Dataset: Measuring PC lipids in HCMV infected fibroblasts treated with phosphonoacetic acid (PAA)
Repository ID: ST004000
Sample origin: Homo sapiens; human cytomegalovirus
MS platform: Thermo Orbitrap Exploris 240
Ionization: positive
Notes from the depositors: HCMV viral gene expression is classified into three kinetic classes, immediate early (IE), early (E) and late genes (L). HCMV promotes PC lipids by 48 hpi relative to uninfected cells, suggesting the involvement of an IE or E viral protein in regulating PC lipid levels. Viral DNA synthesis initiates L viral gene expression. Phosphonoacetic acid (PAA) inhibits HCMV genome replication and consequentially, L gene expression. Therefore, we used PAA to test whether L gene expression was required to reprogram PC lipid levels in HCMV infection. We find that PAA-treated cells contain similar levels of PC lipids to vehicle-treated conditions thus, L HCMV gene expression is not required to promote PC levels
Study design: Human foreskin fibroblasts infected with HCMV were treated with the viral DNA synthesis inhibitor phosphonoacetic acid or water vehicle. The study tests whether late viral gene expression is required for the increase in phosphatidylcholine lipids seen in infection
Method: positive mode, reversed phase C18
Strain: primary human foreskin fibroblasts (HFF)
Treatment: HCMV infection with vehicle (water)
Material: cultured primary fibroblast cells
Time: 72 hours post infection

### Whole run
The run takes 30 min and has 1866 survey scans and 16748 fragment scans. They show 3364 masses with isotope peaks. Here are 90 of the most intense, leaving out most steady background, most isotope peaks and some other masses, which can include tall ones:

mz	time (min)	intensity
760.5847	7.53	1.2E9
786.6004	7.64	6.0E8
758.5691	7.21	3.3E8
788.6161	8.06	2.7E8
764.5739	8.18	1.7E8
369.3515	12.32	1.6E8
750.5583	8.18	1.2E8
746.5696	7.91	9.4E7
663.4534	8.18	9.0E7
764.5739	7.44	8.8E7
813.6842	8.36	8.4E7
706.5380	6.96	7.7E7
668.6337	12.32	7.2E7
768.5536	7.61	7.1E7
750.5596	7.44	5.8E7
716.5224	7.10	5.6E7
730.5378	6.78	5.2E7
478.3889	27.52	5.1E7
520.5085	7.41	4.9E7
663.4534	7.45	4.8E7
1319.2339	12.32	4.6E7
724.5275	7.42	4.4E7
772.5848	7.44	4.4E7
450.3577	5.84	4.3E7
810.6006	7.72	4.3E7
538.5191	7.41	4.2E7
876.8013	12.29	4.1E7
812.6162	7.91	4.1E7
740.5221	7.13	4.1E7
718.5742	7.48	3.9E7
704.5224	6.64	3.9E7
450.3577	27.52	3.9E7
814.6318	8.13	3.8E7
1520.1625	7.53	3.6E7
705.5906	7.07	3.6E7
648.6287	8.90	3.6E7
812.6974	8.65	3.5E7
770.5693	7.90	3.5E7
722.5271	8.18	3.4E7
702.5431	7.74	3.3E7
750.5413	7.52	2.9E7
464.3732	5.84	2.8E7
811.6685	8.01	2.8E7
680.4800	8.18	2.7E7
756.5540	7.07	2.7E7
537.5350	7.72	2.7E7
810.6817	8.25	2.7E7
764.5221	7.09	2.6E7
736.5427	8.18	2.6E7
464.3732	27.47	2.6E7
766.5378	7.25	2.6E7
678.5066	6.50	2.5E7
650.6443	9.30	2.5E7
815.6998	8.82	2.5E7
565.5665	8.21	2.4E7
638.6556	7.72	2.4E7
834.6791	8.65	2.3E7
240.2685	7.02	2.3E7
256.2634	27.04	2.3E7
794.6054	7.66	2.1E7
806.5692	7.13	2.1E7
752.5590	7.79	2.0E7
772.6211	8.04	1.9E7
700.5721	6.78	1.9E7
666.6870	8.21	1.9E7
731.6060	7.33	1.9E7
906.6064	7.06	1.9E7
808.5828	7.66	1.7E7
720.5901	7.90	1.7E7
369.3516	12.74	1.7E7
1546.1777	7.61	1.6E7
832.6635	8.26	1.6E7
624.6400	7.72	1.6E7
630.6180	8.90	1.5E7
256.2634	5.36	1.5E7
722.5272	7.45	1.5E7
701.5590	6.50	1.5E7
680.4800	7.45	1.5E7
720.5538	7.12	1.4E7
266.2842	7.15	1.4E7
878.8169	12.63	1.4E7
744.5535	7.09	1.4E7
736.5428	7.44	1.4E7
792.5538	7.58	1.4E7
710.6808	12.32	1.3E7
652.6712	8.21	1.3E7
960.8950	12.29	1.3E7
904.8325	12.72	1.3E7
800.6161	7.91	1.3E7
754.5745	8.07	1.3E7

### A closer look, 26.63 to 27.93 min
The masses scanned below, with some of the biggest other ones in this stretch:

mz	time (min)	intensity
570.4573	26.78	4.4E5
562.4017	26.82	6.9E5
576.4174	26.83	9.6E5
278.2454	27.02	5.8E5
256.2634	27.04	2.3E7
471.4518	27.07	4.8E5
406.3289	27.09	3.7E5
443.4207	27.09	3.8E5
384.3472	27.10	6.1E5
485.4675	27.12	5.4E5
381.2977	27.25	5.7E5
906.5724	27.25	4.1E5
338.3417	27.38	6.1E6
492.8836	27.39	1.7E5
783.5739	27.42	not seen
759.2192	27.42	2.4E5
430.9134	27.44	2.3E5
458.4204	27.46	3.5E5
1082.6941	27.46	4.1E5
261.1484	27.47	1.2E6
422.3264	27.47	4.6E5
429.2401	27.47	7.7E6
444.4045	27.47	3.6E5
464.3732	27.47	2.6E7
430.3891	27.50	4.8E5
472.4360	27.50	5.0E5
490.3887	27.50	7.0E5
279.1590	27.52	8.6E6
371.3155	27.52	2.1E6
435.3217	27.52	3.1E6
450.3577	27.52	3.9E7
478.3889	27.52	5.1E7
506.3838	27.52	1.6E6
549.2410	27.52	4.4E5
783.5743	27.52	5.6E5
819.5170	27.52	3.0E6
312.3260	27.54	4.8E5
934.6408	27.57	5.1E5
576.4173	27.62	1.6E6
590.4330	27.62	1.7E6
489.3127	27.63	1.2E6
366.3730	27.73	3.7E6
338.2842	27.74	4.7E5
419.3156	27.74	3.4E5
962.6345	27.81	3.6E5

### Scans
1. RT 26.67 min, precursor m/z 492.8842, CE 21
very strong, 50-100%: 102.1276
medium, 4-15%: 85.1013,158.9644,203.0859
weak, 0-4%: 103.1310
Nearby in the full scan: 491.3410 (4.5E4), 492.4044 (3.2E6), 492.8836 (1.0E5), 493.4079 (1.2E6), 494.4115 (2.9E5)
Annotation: Unknown. The spectrum may be mixed.

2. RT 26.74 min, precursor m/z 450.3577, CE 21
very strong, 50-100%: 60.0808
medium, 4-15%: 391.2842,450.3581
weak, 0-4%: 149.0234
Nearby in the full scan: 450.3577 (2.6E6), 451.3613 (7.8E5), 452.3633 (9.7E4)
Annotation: Composition C27H48NO4+; not identified further. Estimated probability 0.97.
Fragment ions: 450.3581 = precursor; 391.2842 = C24H39O4+ (loss of C3H9N); 60.0808 = C3H10N+

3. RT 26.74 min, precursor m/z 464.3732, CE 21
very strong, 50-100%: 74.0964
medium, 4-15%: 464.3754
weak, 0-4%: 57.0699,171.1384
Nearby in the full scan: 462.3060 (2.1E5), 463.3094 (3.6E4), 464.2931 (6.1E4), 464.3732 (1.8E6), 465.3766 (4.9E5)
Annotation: Ion formula probably C28H50NO4+. Estimated probability 0.78.
Fragment ions: 464.3754 = precursor; 74.0964 = C4H12N+

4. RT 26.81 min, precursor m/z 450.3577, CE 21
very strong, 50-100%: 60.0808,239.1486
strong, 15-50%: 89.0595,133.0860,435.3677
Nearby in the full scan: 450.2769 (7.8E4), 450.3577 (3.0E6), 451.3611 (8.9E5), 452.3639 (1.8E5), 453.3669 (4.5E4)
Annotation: Ion formula probably C27H48NO4+. Estimated probability 0.52.
Fragment ions: 60.0808 = C3H10N+

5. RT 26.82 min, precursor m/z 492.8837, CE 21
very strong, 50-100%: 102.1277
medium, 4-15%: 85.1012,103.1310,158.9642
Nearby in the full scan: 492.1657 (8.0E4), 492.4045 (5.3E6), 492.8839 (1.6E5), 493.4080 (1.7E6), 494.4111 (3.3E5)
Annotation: Unassigned. The spectrum may be mixed.

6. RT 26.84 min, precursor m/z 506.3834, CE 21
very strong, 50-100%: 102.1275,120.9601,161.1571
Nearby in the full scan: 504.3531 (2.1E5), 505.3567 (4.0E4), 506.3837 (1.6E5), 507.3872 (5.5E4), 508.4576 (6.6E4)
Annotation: Ion formula probably C30H52NO5+. This scan alone may not settle the call.

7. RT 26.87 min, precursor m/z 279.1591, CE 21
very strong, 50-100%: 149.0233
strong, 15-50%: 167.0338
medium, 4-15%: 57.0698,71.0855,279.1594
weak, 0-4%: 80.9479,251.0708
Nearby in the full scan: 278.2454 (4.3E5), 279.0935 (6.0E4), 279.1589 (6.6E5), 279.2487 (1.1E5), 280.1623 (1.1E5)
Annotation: [M+H]+ of C16H22O4; best candidate, uncertain: MEHP, CCCCC(CC)COC(=O)c1ccccc1C(=O)O. Estimated probability 0.67. Likely class: Benzene and substituted derivatives.
Fragment ions: 279.1594 = precursor; 167.0338 = C8H7O4+; 149.0233 = C8H5O3+; 71.0855 = C5H11+; 57.0698 = C4H9+
Candidates for C16H22O4 [M+H]+, with the chance of each: MEHP, CCCCC(CC)COC(=O)c1ccccc1C(=O)O (0.67); Octyl hydrogen phthalate, CCCCCCCCOC(=O)c1ccccc1C(=O)O (0.04); not listed (0.29)

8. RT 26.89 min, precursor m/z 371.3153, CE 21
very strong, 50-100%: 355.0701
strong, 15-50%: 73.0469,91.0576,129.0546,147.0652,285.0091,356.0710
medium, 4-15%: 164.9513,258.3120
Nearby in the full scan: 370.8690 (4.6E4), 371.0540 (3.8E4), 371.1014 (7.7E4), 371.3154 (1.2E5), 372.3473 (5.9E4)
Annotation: Likely siloxane background ion. Estimated probability 0.95. The spectrum may be mixed.

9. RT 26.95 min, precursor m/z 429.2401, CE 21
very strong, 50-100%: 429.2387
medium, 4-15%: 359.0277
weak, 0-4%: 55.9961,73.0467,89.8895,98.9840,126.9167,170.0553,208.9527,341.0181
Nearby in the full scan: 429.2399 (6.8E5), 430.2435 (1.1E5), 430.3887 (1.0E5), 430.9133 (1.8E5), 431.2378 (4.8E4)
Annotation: Likely siloxane background ion. This scan alone may not settle the call. Estimated probability 0.93.

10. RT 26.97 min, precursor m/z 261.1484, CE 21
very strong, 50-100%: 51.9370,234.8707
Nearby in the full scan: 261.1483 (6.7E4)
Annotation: Composition C16H21O3+; not identified further. This scan alone may not settle the call.

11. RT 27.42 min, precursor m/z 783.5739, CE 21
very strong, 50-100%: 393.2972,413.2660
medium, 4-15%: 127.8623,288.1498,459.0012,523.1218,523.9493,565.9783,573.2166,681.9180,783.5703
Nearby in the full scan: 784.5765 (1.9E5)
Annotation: C46H80NaO8+; most likely C46H80O8 as [M+Na]+. No structure assigned. This scan alone may not settle the call. Estimated probability 0.75.
Fragment ions: 783.5703 = precursor; 413.2660 = C24H38NaO4+; 393.2972 = C22H42NaO4+

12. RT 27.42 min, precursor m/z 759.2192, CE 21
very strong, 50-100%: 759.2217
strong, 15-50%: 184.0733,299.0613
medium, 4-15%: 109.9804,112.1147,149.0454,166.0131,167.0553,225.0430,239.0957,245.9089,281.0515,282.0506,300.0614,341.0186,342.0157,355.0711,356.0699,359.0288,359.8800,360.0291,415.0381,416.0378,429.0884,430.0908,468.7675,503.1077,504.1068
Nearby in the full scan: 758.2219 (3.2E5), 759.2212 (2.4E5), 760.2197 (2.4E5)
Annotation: No confident match or formula.

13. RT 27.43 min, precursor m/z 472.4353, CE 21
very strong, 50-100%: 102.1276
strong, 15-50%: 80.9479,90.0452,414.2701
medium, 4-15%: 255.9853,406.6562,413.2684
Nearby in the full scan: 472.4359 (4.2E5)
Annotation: Ion formula probably C28H58NO4+. This scan alone may not settle the call. Estimated probability 0.79.
Fragment ions: 102.1276 = C6H16N+

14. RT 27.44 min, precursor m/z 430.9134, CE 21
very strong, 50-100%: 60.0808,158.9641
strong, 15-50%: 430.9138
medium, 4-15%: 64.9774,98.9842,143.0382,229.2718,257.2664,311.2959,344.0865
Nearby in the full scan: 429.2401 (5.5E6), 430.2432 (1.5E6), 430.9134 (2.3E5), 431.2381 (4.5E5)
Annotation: Likely salt cluster ion. Estimated probability 0.80. The spectrum may be mixed.

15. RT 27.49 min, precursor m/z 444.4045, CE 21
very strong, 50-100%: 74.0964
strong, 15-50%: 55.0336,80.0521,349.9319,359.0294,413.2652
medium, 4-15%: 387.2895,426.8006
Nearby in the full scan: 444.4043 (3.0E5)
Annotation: Ion formula probably C26H54NO4+. This scan alone may not settle the call. Much of the strong signal is not assigned to this ion.

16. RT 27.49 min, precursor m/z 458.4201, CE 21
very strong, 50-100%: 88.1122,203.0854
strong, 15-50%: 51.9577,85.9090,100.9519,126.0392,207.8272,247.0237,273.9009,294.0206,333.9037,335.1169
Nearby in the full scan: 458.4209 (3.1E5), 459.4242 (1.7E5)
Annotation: Ion formula probably C27H56NO4+. This scan alone may not settle the call. Much of the strong signal is not assigned to this ion.

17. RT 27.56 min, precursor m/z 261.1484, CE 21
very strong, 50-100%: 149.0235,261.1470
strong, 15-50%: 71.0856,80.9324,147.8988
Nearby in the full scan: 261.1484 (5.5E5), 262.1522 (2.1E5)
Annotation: Composition C16H21O3+; not identified further. Estimated probability 0.93. Likely class: Benzene and substituted derivatives.
Fragment ions: 261.1470 = precursor; 149.0235 = C8H5O3+; 71.0856 = C5H11+
Candidates for C16H22O4 [M+H-H2O]+, with the chance of each: MEHP, CCCCC(CC)COC(=O)c1ccccc1C(=O)O (0.11); not listed (0.89)

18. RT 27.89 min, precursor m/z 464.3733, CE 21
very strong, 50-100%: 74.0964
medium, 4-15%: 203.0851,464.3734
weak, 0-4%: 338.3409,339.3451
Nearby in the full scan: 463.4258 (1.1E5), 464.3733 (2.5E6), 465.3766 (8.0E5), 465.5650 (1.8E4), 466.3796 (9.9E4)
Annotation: Ion formula probably C28H50NO4+. Estimated probability 0.78.
Fragment ions: 464.3734 = precursor; 74.0964 = C4H12N+

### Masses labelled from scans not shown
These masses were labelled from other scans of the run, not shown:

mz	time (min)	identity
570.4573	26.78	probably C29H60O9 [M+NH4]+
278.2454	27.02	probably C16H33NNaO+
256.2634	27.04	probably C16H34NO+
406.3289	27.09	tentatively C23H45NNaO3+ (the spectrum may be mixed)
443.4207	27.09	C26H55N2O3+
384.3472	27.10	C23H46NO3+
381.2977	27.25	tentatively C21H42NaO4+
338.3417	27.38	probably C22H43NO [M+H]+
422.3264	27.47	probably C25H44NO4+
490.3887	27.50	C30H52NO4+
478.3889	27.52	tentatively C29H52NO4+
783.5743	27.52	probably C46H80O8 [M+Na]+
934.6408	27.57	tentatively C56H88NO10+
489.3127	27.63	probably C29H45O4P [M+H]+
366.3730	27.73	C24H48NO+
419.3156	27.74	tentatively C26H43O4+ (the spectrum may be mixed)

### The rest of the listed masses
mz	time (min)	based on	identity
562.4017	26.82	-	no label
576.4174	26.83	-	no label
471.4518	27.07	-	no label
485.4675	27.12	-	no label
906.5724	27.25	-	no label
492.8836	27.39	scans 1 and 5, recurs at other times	no label (perhaps background, or a peak's tail)
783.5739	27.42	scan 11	probably C46H80O8 [M+Na]+ (not in the survey scan, so doubtful)
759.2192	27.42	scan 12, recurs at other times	no label (perhaps background, or a peak's tail)
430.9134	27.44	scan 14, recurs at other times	probably a salt cluster ion (perhaps background, or a peak's tail)
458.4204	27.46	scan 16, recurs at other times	tentatively C27H56NO4+ (the spectrum may be mixed) (perhaps background, or a peak's tail)
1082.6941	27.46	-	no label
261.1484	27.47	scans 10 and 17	probably C16H21O3+
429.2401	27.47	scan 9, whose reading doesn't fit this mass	no label
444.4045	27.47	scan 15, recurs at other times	tentatively C26H54NO4+ (the spectrum may be mixed) (perhaps background, or a peak's tail)
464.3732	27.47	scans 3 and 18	tentatively C28H50NO4+
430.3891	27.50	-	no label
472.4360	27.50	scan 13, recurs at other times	tentatively C28H58NO4+ (perhaps background, or a peak's tail)
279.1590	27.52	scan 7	tentatively MEHP, C16H22O4 [M+H]+, usually a lab contaminant
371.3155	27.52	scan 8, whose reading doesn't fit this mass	no label
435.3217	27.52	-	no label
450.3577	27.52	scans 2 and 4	C27H48NO4+
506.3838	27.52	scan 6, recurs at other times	tentatively C30H52NO5+ (perhaps background, or a peak's tail)
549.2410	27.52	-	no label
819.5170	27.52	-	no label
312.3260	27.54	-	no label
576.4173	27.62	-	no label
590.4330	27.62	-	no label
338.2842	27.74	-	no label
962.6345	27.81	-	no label